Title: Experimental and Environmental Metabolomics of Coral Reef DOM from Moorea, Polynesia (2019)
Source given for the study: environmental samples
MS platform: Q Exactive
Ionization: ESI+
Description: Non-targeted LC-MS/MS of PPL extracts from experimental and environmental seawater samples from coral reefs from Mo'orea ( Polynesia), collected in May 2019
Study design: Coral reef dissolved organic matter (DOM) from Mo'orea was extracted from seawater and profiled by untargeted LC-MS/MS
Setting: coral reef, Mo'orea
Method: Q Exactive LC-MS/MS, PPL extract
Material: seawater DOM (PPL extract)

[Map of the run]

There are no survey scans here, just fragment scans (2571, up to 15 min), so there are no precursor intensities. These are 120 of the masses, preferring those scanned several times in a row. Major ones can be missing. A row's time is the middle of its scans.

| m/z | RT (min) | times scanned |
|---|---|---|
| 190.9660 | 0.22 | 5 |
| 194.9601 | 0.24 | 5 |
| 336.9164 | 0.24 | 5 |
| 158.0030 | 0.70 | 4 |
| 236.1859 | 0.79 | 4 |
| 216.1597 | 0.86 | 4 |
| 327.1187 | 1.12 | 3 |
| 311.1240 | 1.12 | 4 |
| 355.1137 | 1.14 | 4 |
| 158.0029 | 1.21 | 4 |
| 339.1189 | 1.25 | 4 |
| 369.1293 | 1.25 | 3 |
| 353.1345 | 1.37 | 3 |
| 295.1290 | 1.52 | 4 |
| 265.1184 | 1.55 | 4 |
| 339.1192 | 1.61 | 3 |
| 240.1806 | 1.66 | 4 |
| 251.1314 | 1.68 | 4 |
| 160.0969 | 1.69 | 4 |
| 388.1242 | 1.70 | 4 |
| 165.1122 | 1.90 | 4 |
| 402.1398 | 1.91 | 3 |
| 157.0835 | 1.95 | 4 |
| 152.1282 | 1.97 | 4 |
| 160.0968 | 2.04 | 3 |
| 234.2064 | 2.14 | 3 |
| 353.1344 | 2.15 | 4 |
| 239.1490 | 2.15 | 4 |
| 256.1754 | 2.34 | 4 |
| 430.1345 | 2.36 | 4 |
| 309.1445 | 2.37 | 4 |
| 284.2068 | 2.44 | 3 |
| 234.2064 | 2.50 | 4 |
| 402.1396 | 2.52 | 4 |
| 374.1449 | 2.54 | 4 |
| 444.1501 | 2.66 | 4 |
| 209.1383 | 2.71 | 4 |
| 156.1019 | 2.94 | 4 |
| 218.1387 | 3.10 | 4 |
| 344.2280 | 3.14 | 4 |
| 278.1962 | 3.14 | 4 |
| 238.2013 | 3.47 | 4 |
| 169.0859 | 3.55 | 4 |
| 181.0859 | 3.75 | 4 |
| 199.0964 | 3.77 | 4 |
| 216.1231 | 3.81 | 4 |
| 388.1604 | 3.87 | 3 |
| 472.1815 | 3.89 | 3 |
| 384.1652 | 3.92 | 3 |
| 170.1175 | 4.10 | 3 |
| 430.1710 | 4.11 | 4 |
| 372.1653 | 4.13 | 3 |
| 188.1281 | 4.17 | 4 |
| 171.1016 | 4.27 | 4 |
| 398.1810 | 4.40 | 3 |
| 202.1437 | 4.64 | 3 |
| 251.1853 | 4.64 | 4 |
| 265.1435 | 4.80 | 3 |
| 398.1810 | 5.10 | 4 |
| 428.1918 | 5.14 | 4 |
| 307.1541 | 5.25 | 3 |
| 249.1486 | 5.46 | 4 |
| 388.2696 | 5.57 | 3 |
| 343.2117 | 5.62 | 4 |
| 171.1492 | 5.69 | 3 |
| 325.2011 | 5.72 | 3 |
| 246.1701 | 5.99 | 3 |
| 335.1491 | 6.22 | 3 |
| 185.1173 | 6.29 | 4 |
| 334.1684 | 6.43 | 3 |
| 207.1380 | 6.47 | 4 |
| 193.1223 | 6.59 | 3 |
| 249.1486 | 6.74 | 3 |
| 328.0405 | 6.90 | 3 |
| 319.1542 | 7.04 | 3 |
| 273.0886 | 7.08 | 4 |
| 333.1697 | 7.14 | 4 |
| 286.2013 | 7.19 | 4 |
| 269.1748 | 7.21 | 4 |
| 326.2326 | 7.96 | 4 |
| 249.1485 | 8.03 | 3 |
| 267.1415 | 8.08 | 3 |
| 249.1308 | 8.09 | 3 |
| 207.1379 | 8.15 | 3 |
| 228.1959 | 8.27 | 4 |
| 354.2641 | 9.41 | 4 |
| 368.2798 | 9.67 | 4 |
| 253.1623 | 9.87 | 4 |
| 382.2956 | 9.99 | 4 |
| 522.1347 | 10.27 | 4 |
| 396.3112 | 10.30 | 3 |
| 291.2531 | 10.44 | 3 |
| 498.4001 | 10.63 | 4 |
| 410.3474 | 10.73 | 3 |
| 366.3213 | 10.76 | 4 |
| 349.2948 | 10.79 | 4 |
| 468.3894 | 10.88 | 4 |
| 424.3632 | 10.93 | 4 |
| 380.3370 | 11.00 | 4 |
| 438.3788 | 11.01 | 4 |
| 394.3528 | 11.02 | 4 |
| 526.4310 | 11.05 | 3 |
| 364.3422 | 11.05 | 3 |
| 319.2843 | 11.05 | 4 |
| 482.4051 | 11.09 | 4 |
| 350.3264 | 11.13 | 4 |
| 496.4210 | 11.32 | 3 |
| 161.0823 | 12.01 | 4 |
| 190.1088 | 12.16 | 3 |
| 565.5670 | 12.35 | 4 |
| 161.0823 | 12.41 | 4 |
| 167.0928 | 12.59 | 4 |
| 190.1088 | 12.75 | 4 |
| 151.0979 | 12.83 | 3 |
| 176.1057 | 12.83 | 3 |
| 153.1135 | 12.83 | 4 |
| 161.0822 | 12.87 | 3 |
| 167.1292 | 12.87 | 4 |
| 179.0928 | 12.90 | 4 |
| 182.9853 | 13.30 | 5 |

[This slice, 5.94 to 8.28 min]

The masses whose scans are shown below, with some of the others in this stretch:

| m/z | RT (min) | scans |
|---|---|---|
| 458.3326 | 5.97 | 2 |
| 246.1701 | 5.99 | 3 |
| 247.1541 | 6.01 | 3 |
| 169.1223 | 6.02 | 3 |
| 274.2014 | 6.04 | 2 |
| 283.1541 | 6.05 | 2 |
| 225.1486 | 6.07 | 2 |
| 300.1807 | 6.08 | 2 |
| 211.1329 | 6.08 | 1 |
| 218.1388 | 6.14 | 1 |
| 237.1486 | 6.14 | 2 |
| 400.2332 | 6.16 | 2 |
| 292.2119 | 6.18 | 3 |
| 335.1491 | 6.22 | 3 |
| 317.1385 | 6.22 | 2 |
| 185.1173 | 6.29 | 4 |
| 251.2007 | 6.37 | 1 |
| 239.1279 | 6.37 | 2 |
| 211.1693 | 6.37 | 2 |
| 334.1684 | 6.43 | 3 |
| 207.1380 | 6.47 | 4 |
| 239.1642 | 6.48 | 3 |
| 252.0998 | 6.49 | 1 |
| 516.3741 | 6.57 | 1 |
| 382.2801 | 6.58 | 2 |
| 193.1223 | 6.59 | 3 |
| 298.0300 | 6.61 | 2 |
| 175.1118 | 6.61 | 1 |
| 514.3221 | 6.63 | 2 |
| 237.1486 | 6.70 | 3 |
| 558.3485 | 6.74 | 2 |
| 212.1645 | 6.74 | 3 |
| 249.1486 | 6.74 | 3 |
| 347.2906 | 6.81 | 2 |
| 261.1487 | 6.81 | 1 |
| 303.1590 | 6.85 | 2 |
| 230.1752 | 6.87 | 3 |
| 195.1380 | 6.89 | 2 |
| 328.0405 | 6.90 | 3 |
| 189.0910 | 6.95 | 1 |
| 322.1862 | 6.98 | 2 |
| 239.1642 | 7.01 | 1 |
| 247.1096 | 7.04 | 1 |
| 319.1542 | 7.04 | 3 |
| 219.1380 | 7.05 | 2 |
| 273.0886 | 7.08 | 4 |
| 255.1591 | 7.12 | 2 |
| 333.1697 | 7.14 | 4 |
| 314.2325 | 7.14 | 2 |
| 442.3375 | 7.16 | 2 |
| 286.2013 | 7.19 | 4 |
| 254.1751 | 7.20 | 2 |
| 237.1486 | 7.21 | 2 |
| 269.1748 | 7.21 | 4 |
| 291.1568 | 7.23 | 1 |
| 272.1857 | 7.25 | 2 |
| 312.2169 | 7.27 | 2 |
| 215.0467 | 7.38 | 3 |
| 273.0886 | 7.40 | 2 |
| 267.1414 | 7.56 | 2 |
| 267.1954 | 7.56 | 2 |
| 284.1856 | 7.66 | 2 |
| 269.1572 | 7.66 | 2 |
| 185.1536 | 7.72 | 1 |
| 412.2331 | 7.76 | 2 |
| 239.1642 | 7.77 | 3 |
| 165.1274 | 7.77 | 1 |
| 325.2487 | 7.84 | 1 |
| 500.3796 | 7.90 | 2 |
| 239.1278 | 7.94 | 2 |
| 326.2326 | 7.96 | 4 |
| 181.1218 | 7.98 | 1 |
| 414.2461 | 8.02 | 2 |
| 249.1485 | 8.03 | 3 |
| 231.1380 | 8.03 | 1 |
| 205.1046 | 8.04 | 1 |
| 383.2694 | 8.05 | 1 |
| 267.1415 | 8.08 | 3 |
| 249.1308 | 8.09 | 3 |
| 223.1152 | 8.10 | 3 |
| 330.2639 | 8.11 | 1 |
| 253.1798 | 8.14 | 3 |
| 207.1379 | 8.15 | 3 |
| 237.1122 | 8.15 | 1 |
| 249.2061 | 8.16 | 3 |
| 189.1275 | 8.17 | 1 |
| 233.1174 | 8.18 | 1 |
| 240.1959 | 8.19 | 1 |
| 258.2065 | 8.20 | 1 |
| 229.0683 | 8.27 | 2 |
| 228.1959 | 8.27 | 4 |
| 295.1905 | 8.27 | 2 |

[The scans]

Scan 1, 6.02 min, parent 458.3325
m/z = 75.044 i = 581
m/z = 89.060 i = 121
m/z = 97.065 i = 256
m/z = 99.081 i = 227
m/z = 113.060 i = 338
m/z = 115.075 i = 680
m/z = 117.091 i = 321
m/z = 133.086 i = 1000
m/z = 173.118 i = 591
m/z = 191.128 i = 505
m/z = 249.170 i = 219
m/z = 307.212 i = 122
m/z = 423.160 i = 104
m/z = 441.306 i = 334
Ion C21H48NO9+, likely [M+NH4]+ of C21H44O9; structure open. Confidence 0.96. Likely class: Organooxygen compounds.
Fragment ions: 75.044 = C3H7O2+; 89.060 = C4H9O2+; 97.065 = C6H9O+; 99.081 = C6H11O+; 113.060 = C6H9O2+; 115.075 = C6H11O2+; 117.091 = C6H13O2+; 133.086 = C6H13O3+; 173.118 = C9H17O3+; 191.128 = C9H19O4+; 249.170 = C12H25O5+; 441.306 = C21H45O9+ (loss of NH3)

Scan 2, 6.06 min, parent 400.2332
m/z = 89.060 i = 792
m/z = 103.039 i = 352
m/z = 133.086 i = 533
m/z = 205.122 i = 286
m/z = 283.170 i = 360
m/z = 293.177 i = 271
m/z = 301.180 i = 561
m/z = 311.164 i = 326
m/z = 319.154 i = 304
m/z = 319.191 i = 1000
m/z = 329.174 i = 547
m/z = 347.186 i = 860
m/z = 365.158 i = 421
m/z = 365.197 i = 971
The ion is C20H34NO7+. Confidence 0.99.
Fragment ions: 89.060 = C4H9O2+; 103.039 = C4H7O3+; 133.086 = C6H13O3+; 205.122 = C13H17O2+; 283.170 = C19H23O2+; 301.180 = C19H25O3+; 311.164 = C20H23O3+; 319.154 = C18H23O5+; 319.191 = C19H27O4+; 329.174 = C20H25O4+; 347.186 = C20H27O5+ (loss of 2 H2O + NH3); 365.197 = C20H29O6+ (loss of H2O + NH3)

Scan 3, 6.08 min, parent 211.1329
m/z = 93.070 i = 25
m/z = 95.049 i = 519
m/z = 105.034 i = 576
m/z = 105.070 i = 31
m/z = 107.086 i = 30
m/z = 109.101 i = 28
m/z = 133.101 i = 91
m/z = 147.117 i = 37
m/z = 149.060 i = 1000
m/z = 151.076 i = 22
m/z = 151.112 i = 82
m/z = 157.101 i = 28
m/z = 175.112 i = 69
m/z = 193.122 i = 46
The ion is C12H19O3+. Confidence 1.00.
Fragment ions: 95.049 = C6H7O+; 105.034 = C7H5O+; 133.101 = C10H13+ (loss of C2H6O3); 149.060 = C9H9O2+; 151.112 = C10H15O+ (loss of C2H4O2); 175.112 = C12H15O+ (loss of 2 H2O); 193.122 = C12H17O2+ (loss of H2O)

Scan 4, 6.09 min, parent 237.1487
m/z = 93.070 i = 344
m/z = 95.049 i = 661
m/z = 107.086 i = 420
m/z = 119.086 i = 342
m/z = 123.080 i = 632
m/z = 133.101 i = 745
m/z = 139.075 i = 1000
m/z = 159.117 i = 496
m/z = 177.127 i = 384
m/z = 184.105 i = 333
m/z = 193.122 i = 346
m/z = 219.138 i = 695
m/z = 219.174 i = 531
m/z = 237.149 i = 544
Ion C14H21O3+, likely [M+H]+ of C14H20O3; structure open. Confidence 0.86.
Fragment ions: 93.070 = C7H9+; 95.049 = C6H7O+; 107.086 = C8H11+; 119.086 = C9H11+; 123.080 = C8H11O+; 133.101 = C10H13+; 139.075 = C8H11O2+ (loss of C6H10O); 159.117 = C12H15+ (loss of C2H6O3); 177.127 = C12H17O+ (loss of C2H4O2); 193.122 = C12H17O2+ (loss of C2H4O); 219.138 = C14H19O2+ (loss of H2O); 237.149 = C14H21O3+ precursor

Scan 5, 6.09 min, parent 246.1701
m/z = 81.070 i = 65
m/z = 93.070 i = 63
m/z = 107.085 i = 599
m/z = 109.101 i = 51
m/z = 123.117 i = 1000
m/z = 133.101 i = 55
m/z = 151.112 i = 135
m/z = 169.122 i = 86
The ion is C12H24NO4+. Confidence 1.00.
Fragment ions: 81.070 = C6H9+; 93.070 = C7H9+; 107.085 = C8H11+; 109.101 = C8H13+; 123.117 = C9H15+; 133.101 = C10H13+; 151.112 = C10H15O+; 169.122 = C10H17O2+ (loss of C2H7NO2)

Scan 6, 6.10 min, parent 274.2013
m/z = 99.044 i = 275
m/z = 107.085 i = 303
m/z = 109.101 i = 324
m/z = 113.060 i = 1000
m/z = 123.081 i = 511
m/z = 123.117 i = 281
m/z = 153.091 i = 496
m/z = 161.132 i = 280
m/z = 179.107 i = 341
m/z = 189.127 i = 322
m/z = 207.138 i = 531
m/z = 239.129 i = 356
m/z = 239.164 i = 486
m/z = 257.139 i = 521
The ion is C14H28NO4+. Confidence 0.95.
Fragment ions: 99.044 = C5H7O2+; 107.085 = C8H11+; 109.101 = C8H13+; 113.060 = C6H9O2+; 123.081 = C8H11O+; 123.117 = C9H15+; 161.132 = C12H17+; 179.107 = C11H15O2+; 189.127 = C13H17O+; 207.138 = C13H19O2+; 239.164 = C14H23O3+ (loss of H2O + NH3)

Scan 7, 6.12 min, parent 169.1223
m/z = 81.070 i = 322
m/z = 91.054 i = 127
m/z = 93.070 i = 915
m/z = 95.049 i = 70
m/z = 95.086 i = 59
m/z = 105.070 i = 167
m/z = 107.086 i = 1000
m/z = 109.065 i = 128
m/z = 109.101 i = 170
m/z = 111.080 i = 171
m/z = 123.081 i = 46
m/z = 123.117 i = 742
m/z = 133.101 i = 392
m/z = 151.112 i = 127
Ion C10H17O2+, likely [M+H]+ of C10H16O2; structure open. Confidence 0.95.
Fragment ions: 81.070 = C6H9+ (loss of C4H8O2); 91.054 = C7H7+; 93.070 = C7H9+ (loss of C3H8O2); 95.049 = C6H7O+ (loss of C4H10O); 95.086 = C7H11+ (loss of C3H6O2); 105.070 = C8H9+; 107.086 = C8H11+ (loss of C2H6O2); 109.065 = C7H9O+ (loss of C3H8O); 109.101 = C8H13+ (loss of C2H4O2); 111.080 = C7H11O+ (loss of C3H6O); 123.081 = C8H11O+ (loss of C2H6O); 123.117 = C9H15+ (loss of CH2O2); 133.101 = C10H13+ (loss of 2 H2O); 151.112 = C10H15O+ (loss of H2O)

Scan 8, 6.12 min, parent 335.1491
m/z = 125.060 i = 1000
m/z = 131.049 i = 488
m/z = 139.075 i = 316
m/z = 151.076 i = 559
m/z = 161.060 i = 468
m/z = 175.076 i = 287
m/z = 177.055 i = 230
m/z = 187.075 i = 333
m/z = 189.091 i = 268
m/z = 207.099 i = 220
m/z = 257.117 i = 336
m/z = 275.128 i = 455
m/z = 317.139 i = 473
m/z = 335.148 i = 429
The ion is C18H23O6+. Confidence 0.99.
Fragment ions: 125.060 = C7H9O2+; 131.049 = C9H7O+; 139.075 = C8H11O2+; 151.076 = C9H11O2+; 161.060 = C10H9O2+; 175.076 = C11H11O2+; 177.055 = C10H9O3+; 187.075 = C12H11O2+; 189.091 = C12H13O2+; 257.117 = C16H17O3+ (loss of C2H6O3); 275.128 = C16H19O4+ (loss of C2H4O2); 317.139 = C18H21O5+ (loss of H2O); 335.148 = C18H23O6+ precursor

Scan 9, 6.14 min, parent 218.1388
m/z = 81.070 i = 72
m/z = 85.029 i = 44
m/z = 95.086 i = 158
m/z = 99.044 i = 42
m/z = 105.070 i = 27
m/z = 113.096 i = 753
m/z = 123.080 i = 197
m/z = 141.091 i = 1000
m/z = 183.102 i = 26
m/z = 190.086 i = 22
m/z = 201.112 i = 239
The ion is C10H20NO4+. Confidence 1.00.
Fragment ions: 81.070 = C6H9+; 85.029 = C4H5O2+; 95.086 = C7H11+; 99.044 = C5H7O2+; 113.096 = C7H13O+; 123.080 = C8H11O+; 141.091 = C8H13O2+ (loss of C2H7NO2); 201.112 = C10H17O4+ (loss of NH3)

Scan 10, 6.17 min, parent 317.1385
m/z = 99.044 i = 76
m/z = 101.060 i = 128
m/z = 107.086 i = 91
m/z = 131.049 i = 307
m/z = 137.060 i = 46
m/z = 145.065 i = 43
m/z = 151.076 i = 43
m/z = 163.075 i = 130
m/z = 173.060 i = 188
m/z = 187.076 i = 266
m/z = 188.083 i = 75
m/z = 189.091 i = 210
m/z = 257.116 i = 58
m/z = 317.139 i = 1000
The ion is C18H21O5+. Confidence 0.99.
Fragment ions: 99.044 = C5H7O2+; 101.060 = C5H9O2+; 107.086 = C8H11+; 131.049 = C9H7O+; 137.060 = C8H9O2+; 145.065 = C10H9O+; 151.076 = C9H11O2+; 163.075 = C10H11O2+; 173.060 = C11H9O2+; 187.076 = C12H11O2+; 188.083 = C12H12O2+•; 189.091 = C12H13O2+; 317.139 = C18H21O5+ precursor

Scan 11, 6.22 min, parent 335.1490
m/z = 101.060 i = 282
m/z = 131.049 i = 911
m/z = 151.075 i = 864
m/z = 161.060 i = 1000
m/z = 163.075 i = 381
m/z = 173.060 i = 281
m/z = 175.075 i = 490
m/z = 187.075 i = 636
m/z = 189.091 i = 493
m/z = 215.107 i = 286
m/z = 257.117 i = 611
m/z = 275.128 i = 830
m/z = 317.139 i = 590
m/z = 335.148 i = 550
The ion is C18H23O6+. Confidence 0.99.
Fragment ions: 101.060 = C5H9O2+; 131.049 = C9H7O+; 151.075 = C9H11O2+; 161.060 = C10H9O2+; 163.075 = C10H11O2+; 173.060 = C11H9O2+; 175.075 = C11H11O2+; 187.075 = C12H11O2+; 189.091 = C12H13O2+; 215.107 = C14H15O2+; 257.117 = C16H17O3+ (loss of C2H6O3); 275.128 = C16H19O4+ (loss of C2H4O2); 317.139 = C18H21O5+ (loss of H2O); 335.148 = C18H23O6+ precursor

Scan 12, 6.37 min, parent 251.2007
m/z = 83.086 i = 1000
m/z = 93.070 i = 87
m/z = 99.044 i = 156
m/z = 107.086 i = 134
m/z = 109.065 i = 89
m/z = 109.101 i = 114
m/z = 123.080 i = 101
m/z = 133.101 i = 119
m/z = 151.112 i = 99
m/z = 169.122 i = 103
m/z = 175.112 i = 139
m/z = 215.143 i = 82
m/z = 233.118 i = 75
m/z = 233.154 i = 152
The ion is C16H27O2+. Confidence 0.99.
Fragment ions: 83.086 = C6H11+; 93.070 = C7H9+; 99.044 = C5H7O2+; 107.086 = C8H11+; 109.065 = C7H9O+; 109.101 = C8H13+; 123.080 = C8H11O+; 133.101 = C10H13+; 151.112 = C10H15O+; 169.122 = C10H17O2+ (loss of C6H10)

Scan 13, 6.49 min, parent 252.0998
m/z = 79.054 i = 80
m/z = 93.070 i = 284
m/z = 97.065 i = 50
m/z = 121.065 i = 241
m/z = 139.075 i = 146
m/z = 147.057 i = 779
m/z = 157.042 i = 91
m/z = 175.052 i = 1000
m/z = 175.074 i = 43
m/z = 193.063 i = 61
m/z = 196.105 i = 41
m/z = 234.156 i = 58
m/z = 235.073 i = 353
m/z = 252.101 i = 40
Ion C10H19ClNO4+, likely [M+NH4]+ of C10H15ClO4; structure open. Confidence 0.96.
Fragment ions: 79.054 = C6H7+; 93.070 = C7H9+; 97.065 = C6H9O+; 121.065 = C8H9O+; 139.075 = C8H11O2+; 147.057 = C7H12ClO+; 157.042 = C8H10ClO+; 175.052 = C8H12ClO2+ (loss of C2H7NO2); 193.063 = C8H14ClO3+ (loss of C2H5NO); 235.073 = C10H16ClO4+ (loss of NH3); 252.101 = C10H19ClNO4+ precursor

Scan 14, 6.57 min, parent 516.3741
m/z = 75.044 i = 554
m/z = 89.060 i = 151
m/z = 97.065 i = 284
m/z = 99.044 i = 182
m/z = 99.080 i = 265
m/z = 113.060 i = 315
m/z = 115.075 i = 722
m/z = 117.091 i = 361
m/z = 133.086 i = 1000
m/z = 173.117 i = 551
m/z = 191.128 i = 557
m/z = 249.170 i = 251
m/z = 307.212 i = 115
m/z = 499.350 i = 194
Ion C24H54NO10+, likely [M+NH4]+ of C24H50O10; structure open. Confidence 0.94.
Fragment ions: 75.044 = C3H7O2+; 89.060 = C4H9O2+; 97.065 = C6H9O+; 99.044 = C5H7O2+; 99.080 = C6H11O+; 113.060 = C6H9O2+; 115.075 = C6H11O2+; 117.091 = C6H13O2+; 133.086 = C6H13O3+; 173.117 = C9H17O3+; 191.128 = C9H19O4+; 249.170 = C12H25O5+

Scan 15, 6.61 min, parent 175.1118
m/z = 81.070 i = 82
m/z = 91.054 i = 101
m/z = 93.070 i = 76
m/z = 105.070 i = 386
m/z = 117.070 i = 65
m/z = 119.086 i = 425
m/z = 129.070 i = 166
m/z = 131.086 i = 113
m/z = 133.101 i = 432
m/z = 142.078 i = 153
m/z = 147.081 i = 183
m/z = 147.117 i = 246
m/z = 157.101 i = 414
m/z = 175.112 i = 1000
The ion is C12H15O+. Confidence 1.00.
Fragment ions: 81.070 = C6H9+ (loss of C6H6O); 91.054 = C7H7+ (loss of C5H8O); 93.070 = C7H9+ (loss of C5H6O); 105.070 = C8H9+ (loss of C4H6O); 117.070 = C9H9+ (loss of C3H6O); 119.086 = C9H11+ (loss of C3H4O); 129.070 = C10H9+ (loss of C2H6O); 131.086 = C10H11+ (loss of C2H4O); 133.101 = C10H13+ (loss of C2H2O); 142.078 = C11H10+•; 147.081 = C10H11O+ (loss of C2H4); 147.117 = C11H15+ (loss of CO); 157.101 = C12H13+ (loss of H2O); 175.112 = C12H15O+ precursor

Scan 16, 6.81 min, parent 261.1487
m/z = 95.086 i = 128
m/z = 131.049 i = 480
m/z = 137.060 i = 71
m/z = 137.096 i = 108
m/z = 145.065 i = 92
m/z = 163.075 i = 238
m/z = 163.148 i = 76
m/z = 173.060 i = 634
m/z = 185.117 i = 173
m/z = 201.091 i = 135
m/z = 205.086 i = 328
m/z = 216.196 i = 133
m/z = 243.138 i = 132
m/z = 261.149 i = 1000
The ion is C16H21O3+. Confidence 1.00.
Fragment ions: 95.086 = C7H11+; 131.049 = C9H7O+; 137.060 = C8H9O2+; 137.096 = C9H13O+; 145.065 = C10H9O+; 163.075 = C10H11O2+ (loss of C6H10O); 163.148 = C12H19+ (loss of C4H2O3); 173.060 = C11H9O2+ (loss of C5H12O); 185.117 = C10H17O3+ (loss of C6H4); 201.091 = C13H13O2+ (loss of C3H8O); 205.086 = C12H13O3+ (loss of C4H8); 243.138 = C16H19O2+ (loss of H2O); 261.149 = C16H21O3+ precursor

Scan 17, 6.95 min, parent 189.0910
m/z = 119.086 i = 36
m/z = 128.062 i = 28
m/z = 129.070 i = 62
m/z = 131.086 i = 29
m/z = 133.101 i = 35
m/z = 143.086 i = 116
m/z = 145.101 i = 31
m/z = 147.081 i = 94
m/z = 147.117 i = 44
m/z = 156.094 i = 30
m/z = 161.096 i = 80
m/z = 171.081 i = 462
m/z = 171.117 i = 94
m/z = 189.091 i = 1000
The ion is C12H13O2+. Confidence 1.00.
Fragment ions: 119.086 = C9H11+ (loss of C3H2O2); 129.070 = C10H9+ (loss of C2H4O2); 131.086 = C10H11+ (loss of C2H2O2); 133.101 = C10H13+ (loss of C2O2); 143.086 = C11H11+ (loss of CH2O2); 145.101 = C11H13+ (loss of CO2); 147.081 = C10H11O+ (loss of C2H2O); 161.096 = C11H13O+ (loss of CO); 171.081 = C12H11O+ (loss of H2O); 189.091 = C12H13O2+ precursor

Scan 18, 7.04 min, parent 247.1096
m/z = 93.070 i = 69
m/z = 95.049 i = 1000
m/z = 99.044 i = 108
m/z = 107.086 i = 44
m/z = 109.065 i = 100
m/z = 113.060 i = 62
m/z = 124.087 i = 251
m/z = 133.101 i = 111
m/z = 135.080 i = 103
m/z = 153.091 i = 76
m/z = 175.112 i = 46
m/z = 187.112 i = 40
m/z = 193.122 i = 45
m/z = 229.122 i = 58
Ion C13H15N2O3+, likely [M+H]+ of C13H14N2O3; structure open. Confidence 0.79.
Fragment ions: 93.070 = C7H9+; 95.049 = C6H7O+; 99.044 = C5H7O2+; 107.086 = C8H11+; 109.065 = C7H9O+; 113.060 = C6H9O2+; 133.101 = C10H13+; 135.080 = C9H11O+; 153.091 = C9H13O2+ (loss of C4H2N2O); 175.112 = C12H15O+ (loss of CN2O2)

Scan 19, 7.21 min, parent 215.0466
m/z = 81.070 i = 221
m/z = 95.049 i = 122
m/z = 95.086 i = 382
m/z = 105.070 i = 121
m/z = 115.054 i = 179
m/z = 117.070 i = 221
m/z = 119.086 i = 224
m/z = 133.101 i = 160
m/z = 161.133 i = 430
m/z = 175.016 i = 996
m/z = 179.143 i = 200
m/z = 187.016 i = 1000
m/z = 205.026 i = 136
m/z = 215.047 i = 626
Ion C9H12O4P+, likely [M+H]+ of C9H11O4P; structure open. Confidence 0.91.
Fragment ions: 81.070 = C6H9+; 95.049 = C6H7O+; 95.086 = C7H11+; 105.070 = C8H9+; 115.054 = C9H7+; 117.070 = C9H9+ (loss of H3PO4); 119.086 = C9H11+ (loss of HO4P); 175.016 = C6H8O4P+ (loss of C3H4); 187.016 = C7H8O4P+ (loss of C2H4); 215.047 = C9H12O4P+ precursor

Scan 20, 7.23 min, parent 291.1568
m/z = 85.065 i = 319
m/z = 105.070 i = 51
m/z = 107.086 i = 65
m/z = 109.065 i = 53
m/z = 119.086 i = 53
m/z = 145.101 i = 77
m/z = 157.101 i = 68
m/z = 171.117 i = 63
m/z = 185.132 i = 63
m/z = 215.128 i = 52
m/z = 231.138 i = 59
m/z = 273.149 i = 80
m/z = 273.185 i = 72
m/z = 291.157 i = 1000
The ion is C15H24NaO4+. Another ion of the same compound would help confirm this. Confidence 0.97.
Fragment ions: 85.065 = C5H9O+; 105.070 = C8H9+; 107.086 = C8H11+; 109.065 = C7H9O+; 119.086 = C9H11+; 145.101 = C11H13+; 157.101 = C12H13+; 171.117 = C13H15+; 185.132 = C14H17+; 215.128 = C11H19O4+ (loss of C4H5Na); 231.138 = C15H19O2+; 291.157 = C15H24NaO4+ precursor

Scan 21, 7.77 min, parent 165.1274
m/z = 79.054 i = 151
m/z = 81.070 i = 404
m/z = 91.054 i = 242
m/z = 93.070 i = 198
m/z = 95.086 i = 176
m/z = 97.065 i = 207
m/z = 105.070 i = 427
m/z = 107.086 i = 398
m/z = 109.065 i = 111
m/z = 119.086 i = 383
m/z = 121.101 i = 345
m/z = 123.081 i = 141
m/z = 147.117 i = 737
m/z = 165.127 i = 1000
The ion is C11H17O+. Confidence 1.00. Likely class: Organooxygen compounds.
Fragment ions: 79.054 = C6H7+ (loss of C5H10O); 81.070 = C6H9+ (loss of C5H8O); 91.054 = C7H7+ (loss of C4H10O); 93.070 = C7H9+ (loss of C4H8O); 95.086 = C7H11+ (loss of C4H6O); 97.065 = C6H9O+ (loss of C5H8); 105.070 = C8H9+ (loss of C3H8O); 107.086 = C8H11+ (loss of C3H6O); 109.065 = C7H9O+ (loss of C4H8); 119.086 = C9H11+ (loss of C2H6O); 123.081 = C8H11O+ (loss of C3H6); 147.117 = C11H15+ (loss of H2O); 165.127 = C11H17O+ precursor

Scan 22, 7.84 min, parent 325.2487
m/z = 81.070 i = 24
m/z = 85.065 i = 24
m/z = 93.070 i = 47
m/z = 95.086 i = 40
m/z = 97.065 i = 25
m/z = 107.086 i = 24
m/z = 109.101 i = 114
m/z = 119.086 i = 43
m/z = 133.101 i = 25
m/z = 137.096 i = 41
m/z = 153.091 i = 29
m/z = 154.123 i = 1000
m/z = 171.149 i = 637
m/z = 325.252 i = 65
Ion C18H33N2O3+, likely [M+H]+ of C18H32N2O3; structure open. Confidence 0.92.
Fragment ions: 93.070 = C7H9+; 95.086 = C7H11+; 109.101 = C8H13+; 119.086 = C9H11+; 137.096 = C9H13O+; 154.123 = C9H16NO+; 171.149 = C9H19N2O+; 325.252 = C18H33N2O3+ precursor

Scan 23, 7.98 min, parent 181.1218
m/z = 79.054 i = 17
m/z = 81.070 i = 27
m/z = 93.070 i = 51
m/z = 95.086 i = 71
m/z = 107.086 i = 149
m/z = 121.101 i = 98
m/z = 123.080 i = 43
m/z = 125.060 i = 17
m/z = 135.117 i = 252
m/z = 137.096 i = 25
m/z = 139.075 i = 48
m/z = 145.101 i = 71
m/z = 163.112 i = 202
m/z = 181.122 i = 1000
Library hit: Dihydroactinidiolide; C11H16O2; [M+H]+; CC1(C)CCCC2(C)OC(=O)C=C12. (Benzofurans).
Fragment ions: 79.054 = C6H7+; 81.070 = C6H9+; 93.070 = C7H9+ (loss of C4H8O2); 95.086 = C7H11+ (loss of C4H6O2); 107.086 = C8H11+ (loss of C3H6O2); 123.080 = C8H11O+ (loss of C3H6O); 125.060 = C7H9O2+ (loss of C4H8); 135.117 = C10H15+ (loss of CH2O2); 139.075 = C8H11O2+ (loss of C3H6); 145.101 = C11H13+ (loss of 2 H2O); 163.112 = C11H15O+ (loss of H2O); 181.122 = C11H17O2+ precursor

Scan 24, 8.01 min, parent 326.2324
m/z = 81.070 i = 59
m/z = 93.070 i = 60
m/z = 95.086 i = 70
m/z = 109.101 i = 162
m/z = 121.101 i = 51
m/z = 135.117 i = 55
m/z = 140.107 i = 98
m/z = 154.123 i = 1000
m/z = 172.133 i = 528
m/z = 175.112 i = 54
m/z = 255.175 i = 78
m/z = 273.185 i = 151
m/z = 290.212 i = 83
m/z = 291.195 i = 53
The ion is C18H32NO4+. Confidence 1.00.
Fragment ions: 81.070 = C6H9+; 93.070 = C7H9+; 95.086 = C7H11+; 109.101 = C8H13+; 135.117 = C10H15+; 140.107 = C8H14NO+; 154.123 = C9H16NO+; 172.133 = C9H18NO2+; 175.112 = C12H15O+; 255.175 = C18H23O+; 273.185 = C18H25O2+ (loss of 2 H2O + NH3); 290.212 = C18H28NO2+ (loss of 2 H2O); 291.195 = C18H27O3+ (loss of H2O + NH3)

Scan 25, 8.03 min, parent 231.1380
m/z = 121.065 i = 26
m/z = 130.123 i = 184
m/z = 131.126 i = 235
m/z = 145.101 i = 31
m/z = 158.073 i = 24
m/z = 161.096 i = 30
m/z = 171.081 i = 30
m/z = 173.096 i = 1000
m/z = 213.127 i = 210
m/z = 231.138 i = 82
The ion is C15H19O2+. Confidence 1.00.
Fragment ions: 173.096 = C12H13O+ (loss of C3H6O); 213.127 = C15H17O+ (loss of H2O); 231.138 = C15H19O2+ precursor

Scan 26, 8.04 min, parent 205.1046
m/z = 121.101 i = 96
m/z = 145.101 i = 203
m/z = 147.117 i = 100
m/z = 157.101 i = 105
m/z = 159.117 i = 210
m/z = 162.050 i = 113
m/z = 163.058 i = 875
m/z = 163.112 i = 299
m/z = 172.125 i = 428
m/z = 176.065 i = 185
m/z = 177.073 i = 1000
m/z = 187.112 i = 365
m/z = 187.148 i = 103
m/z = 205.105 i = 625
The ion is C13H17S+. Confidence 0.99.
Fragment ions: 145.101 = C11H13+ (loss of C2H4S); 147.117 = C11H15+ (loss of C2H2S); 157.101 = C12H13+ (loss of CH4S); 159.117 = C12H15+ (loss of CH2S); 162.050 = C10H10S+•; 163.058 = C10H11S+ (loss of C3H6); 172.125 = C13H16+•; 176.065 = C11H12S+•; 177.073 = C11H13S+ (loss of C2H4); 205.105 = C13H17S+ precursor

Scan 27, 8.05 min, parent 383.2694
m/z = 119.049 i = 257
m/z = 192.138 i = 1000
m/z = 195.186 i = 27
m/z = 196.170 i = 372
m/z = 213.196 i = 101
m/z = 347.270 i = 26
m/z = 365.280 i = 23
The ion is C24H35N2O2+. Confidence 0.99. Likely class: Benzene and substituted derivatives.
Fragment ions: 119.049 = C8H7O+; 192.138 = C12H18NO+; 196.170 = C12H22NO+; 213.196 = C12H25N2O+

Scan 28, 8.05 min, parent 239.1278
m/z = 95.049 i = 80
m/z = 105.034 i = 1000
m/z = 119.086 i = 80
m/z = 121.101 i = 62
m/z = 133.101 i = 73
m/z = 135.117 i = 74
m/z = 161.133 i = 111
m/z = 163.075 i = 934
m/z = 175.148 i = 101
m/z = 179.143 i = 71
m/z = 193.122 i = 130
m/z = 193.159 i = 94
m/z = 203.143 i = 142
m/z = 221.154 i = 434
Ion C13H19O4+, likely [M+H]+ of C13H18O4; structure open. Confidence 0.94. Likely class: Benzene and substituted derivatives.
Fragment ions: 95.049 = C6H7O+; 105.034 = C7H5O+; 119.086 = C9H11+; 133.101 = C10H13+; 135.117 = C10H15+; 161.133 = C12H17+ (loss of CH2O4); 163.075 = C10H11O2+ (loss of C3H8O2); 193.122 = C12H17O2+ (loss of CH2O2)

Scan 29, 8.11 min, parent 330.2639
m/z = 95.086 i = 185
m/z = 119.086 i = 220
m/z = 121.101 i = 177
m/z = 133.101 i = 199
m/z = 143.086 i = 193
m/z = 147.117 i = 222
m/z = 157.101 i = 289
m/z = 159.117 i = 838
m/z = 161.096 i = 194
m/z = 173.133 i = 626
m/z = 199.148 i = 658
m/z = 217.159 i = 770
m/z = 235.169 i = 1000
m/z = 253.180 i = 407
Ion C18H36NO4+, likely [M+NH4]+ of C18H32O4; structure open. Confidence 0.90.
Fragment ions: 95.086 = C7H11+; 119.086 = C9H11+; 133.101 = C10H13+; 143.086 = C11H11+; 147.117 = C11H15+; 157.101 = C12H13+; 159.117 = C12H15+; 161.096 = C11H13O+; 173.133 = C13H17+; 199.148 = C15H19+; 217.159 = C15H21O+; 235.169 = C15H23O2+; 253.180 = C15H25O3+

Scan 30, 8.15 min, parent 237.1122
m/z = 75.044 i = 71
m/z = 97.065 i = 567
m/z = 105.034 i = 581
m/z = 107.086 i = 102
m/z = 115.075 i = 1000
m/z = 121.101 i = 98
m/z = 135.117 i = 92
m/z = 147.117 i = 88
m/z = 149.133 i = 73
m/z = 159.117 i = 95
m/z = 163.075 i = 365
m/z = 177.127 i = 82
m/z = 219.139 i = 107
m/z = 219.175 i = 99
Ion C13H17O4+, likely [M+H]+ of C13H16O4; structure open. Confidence 0.92.
Fragment ions: 75.044 = C3H7O2+; 97.065 = C6H9O+; 105.034 = C7H5O+; 107.086 = C8H11+; 115.075 = C6H11O2+; 135.117 = C10H15+; 147.117 = C11H15+ (loss of C2H2O4); 149.133 = C11H17+ (loss of C2O4); 159.117 = C12H15+ (loss of CH2O4); 163.075 = C10H11O2+ (loss of C3H6O2)

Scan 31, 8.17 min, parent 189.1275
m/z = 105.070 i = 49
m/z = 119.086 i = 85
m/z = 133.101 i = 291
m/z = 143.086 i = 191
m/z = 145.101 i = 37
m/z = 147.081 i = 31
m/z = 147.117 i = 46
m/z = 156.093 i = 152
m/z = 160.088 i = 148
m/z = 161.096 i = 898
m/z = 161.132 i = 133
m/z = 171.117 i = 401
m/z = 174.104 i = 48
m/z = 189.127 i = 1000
The ion is C13H17O+. Confidence 1.00.
Fragment ions: 105.070 = C8H9+ (loss of C5H8O); 119.086 = C9H11+ (loss of C4H6O); 133.101 = C10H13+ (loss of C3H4O); 143.086 = C11H11+ (loss of C2H6O); 145.101 = C11H13+ (loss of C2H4O); 147.117 = C11H15+ (loss of C2H2O); 156.093 = C12H12+•; 160.088 = C11H12O+•; 161.096 = C11H13O+ (loss of C2H4); 161.132 = C12H17+ (loss of CO); 171.117 = C13H15+ (loss of H2O); 189.127 = C13H17O+ precursor

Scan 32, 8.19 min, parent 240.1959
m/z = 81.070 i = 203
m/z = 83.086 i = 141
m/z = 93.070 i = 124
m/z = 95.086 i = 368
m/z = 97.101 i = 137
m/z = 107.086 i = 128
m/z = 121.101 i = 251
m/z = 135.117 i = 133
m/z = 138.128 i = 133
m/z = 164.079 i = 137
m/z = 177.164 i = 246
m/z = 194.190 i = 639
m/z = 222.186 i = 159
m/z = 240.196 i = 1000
The ion is C14H26NO2+. Confidence 1.00.
Fragment ions: 81.070 = C6H9+; 83.086 = C6H11+; 93.070 = C7H9+; 95.086 = C7H11+; 97.101 = C7H13+; 107.086 = C8H11+; 135.117 = C10H15+; 138.128 = C9H16N+; 177.164 = C13H21+ (loss of CH5NO2); 194.190 = C13H24N+ (loss of CH2O2); 222.186 = C14H24NO+ (loss of H2O); 240.196 = C14H26NO2+ precursor

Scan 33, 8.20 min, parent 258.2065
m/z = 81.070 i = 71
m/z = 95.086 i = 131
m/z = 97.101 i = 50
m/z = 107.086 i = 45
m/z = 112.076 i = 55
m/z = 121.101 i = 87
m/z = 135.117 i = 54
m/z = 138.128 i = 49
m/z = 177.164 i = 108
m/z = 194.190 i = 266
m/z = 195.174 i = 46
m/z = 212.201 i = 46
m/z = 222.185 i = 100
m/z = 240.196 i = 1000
Ion C14H28NO3+, likely [M+H]+ of C14H27NO3; structure open. Confidence 1.00. Likely class: Fatty Acyls.
Ranked candidates for C14H27NO3 [M+H]+: 14-amino-14-oxotetradecanoic acid, NC(=O)CCCCCCCCCCCCC(=O)O (in silico) 0.12; 14-amino-7-oxotetradecanoic acid, NCCCCCCCC(=O)CCCCCC(=O)O 0.06; none of these 0.82
Fragment ions: 81.070 = C6H9+; 95.086 = C7H11+; 97.101 = C7H13+; 107.086 = C8H11+; 112.076 = C6H10NO+; 135.117 = C10H15+; 138.128 = C9H16N+; 177.164 = C13H21+; 194.190 = C13H24N+ (loss of CH2O2 + H2O); 195.174 = C13H23O+ (loss of CH5NO2); 212.201 = C13H26NO+ (loss of CH2O2); 222.185 = C14H24NO+ (loss of 2 H2O); 240.196 = C14H26NO2+ (loss of H2O)

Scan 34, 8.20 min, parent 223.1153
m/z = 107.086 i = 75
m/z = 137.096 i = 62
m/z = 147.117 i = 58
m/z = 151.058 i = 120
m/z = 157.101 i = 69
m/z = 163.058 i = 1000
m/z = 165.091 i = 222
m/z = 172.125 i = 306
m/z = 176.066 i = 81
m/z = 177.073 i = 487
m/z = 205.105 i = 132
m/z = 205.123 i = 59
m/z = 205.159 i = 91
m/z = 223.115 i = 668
The ion is C13H19OS+. Confidence 0.97.
Fragment ions: 107.086 = C8H11+; 137.096 = C9H13O+ (loss of C4H6S); 147.117 = C11H15+ (loss of C2H4OS); 151.058 = C9H11S+ (loss of C4H8O); 157.101 = C12H13+; 163.058 = C10H11S+ (loss of C3H8O); 172.125 = C13H16+•; 177.073 = C11H13S+ (loss of C2H6O); 205.105 = C13H17S+ (loss of H2O); 223.115 = C13H19OS+ precursor

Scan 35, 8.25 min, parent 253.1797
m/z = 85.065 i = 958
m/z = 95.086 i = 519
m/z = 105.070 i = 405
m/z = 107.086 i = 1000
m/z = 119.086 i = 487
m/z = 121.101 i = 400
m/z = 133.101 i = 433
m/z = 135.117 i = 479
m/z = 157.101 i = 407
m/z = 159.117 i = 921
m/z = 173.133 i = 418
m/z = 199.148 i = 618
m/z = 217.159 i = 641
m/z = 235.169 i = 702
The ion is C15H25O3+. Confidence 1.00.
Fragment ions: 85.065 = C5H9O+; 95.086 = C7H11+; 105.070 = C8H9+; 107.086 = C8H11+; 119.086 = C9H11+; 133.101 = C10H13+; 135.117 = C10H15+; 157.101 = C12H13+; 159.117 = C12H15+; 173.133 = C13H17+; 199.148 = C15H19+ (loss of 3 H2O); 217.159 = C15H21O+ (loss of 2 H2O); 235.169 = C15H23O2+ (loss of H2O)

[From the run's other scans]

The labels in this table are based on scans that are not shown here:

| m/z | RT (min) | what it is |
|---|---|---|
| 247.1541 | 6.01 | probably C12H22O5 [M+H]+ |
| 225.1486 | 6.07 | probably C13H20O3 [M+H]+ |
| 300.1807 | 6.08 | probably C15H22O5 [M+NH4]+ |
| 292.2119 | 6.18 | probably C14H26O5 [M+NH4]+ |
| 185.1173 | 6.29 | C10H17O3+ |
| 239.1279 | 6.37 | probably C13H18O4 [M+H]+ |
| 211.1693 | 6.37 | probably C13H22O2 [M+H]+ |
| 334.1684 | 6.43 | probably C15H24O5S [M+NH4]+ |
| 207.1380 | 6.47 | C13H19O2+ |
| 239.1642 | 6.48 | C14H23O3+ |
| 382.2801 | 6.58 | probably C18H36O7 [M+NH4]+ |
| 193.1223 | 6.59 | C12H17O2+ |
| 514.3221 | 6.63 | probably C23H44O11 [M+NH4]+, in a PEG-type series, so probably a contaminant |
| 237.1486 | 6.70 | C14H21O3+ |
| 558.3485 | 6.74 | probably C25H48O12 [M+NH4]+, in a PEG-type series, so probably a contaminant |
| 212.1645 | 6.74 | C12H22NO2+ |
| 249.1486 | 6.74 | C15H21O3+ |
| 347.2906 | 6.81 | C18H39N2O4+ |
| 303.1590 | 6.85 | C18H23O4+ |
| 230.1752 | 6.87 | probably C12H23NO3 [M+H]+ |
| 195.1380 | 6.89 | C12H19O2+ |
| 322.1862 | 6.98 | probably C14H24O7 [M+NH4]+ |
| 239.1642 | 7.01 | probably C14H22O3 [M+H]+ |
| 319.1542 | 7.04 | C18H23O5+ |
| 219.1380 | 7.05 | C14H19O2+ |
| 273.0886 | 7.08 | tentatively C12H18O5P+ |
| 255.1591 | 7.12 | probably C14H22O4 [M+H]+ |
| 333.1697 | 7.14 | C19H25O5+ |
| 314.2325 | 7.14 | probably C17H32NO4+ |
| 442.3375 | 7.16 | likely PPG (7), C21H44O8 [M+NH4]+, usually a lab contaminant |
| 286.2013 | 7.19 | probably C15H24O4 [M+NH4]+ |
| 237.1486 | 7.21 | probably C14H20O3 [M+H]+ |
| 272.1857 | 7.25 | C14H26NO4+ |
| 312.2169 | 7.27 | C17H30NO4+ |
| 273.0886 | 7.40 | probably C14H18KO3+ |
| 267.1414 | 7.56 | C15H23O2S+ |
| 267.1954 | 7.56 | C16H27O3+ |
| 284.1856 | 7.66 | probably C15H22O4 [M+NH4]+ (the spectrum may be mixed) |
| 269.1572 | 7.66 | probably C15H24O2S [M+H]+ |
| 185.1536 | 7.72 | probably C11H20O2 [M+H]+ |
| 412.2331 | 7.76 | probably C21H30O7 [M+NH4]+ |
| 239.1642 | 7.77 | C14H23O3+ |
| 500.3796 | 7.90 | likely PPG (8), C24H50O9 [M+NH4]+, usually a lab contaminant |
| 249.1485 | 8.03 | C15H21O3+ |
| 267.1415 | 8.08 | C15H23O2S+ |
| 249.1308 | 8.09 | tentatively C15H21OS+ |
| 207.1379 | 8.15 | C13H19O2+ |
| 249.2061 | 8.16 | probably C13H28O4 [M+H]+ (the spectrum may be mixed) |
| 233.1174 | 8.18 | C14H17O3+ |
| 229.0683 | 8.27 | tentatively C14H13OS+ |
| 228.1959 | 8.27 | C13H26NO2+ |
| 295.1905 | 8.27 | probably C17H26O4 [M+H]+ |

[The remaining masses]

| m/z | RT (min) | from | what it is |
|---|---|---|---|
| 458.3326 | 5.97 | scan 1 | probably C21H44O9 [M+NH4]+ |
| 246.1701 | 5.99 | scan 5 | C12H24NO4+ |
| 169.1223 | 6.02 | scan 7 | probably C10H16O2 [M+H]+ |
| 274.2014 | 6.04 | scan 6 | C14H28NO4+ |
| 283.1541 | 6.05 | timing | probably [M+H]+ of the molecule that gives 300.1807 (C15H22O5) |
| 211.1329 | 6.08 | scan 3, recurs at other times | C12H19O3+ (perhaps background, or a peak's tail) |
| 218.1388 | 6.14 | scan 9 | C10H20NO4+ |
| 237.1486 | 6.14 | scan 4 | probably C14H20O3 [M+H]+ |
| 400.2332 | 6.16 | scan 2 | C20H34NO7+ |
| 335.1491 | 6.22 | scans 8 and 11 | C18H23O6+ |
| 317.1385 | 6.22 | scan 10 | C18H21O5+ |
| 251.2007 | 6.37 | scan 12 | C16H27O2+ |
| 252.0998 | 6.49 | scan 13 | probably C10H15ClO4 [M+NH4]+ |
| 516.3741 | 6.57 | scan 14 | probably C24H50O10 [M+NH4]+ |
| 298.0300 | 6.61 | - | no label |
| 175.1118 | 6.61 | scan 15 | C12H15O+ |
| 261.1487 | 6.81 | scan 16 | C16H21O3+ |
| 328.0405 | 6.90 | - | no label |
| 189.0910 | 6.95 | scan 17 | C12H13O2+ |
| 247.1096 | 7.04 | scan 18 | probably C13H14N2O3 [M+H]+ |
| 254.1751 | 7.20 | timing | probably [M+NH4]+ of the molecule that gives 237.1486 (C14H20O3) |
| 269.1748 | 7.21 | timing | probably [M+H]+ of the molecule that gives 286.2013 (C15H24O4) |
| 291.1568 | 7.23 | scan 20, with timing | probably [M+Na]+ of the molecule that gives 286.2013 (C15H24O4) |
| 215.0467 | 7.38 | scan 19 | probably C9H11O4P [M+H]+ |
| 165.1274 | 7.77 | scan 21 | C11H17O+ |
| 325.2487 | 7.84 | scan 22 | probably C18H32N2O3 [M+H]+ |
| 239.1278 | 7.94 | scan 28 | probably C13H18O4 [M+H]+ |
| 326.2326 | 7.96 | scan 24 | C18H32NO4+ |
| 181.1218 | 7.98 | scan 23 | putatively Dihydroactinidiolide, C11H16O2 [M+H]+ |
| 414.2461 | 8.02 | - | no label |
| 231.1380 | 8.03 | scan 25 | C15H19O2+ |
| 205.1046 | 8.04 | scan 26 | C13H17S+ |
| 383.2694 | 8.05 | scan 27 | C24H35N2O2+ |
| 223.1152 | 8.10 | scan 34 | C13H19OS+ |
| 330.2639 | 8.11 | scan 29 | probably C18H32O4 [M+NH4]+ |
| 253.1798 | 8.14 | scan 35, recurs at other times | C15H25O3+ (perhaps background, or a peak's tail) |
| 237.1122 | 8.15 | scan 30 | probably C13H16O4 [M+H]+ |
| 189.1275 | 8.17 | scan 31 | C13H17O+ |
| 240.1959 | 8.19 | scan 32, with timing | probably [M+H-H2O]+ of the molecule that gives 258.2065 (C14H27NO3) |
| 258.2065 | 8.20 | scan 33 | probably C14H27NO3 [M+H]+ |

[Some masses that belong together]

- At 6.08 min, 2 masses probably come from one molecule, C15H22O5: 300.1807 [M+NH4]+ and 283.1541 [M+H]+.
- At 7.19 min, 3 masses probably come from one molecule, C15H24O4: 286.2013 [M+NH4]+, 269.1748 [M+H]+ and 291.1568 [M+Na]+.
- At 7.21 min, 2 masses probably come from one molecule, C14H20O3: 237.1486 [M+H]+ and 254.1751 [M+NH4]+.
- At 8.20 min, 2 masses probably come from one molecule, C14H27NO3: 258.2065 [M+H]+ and 240.1959 [M+H-H2O]+.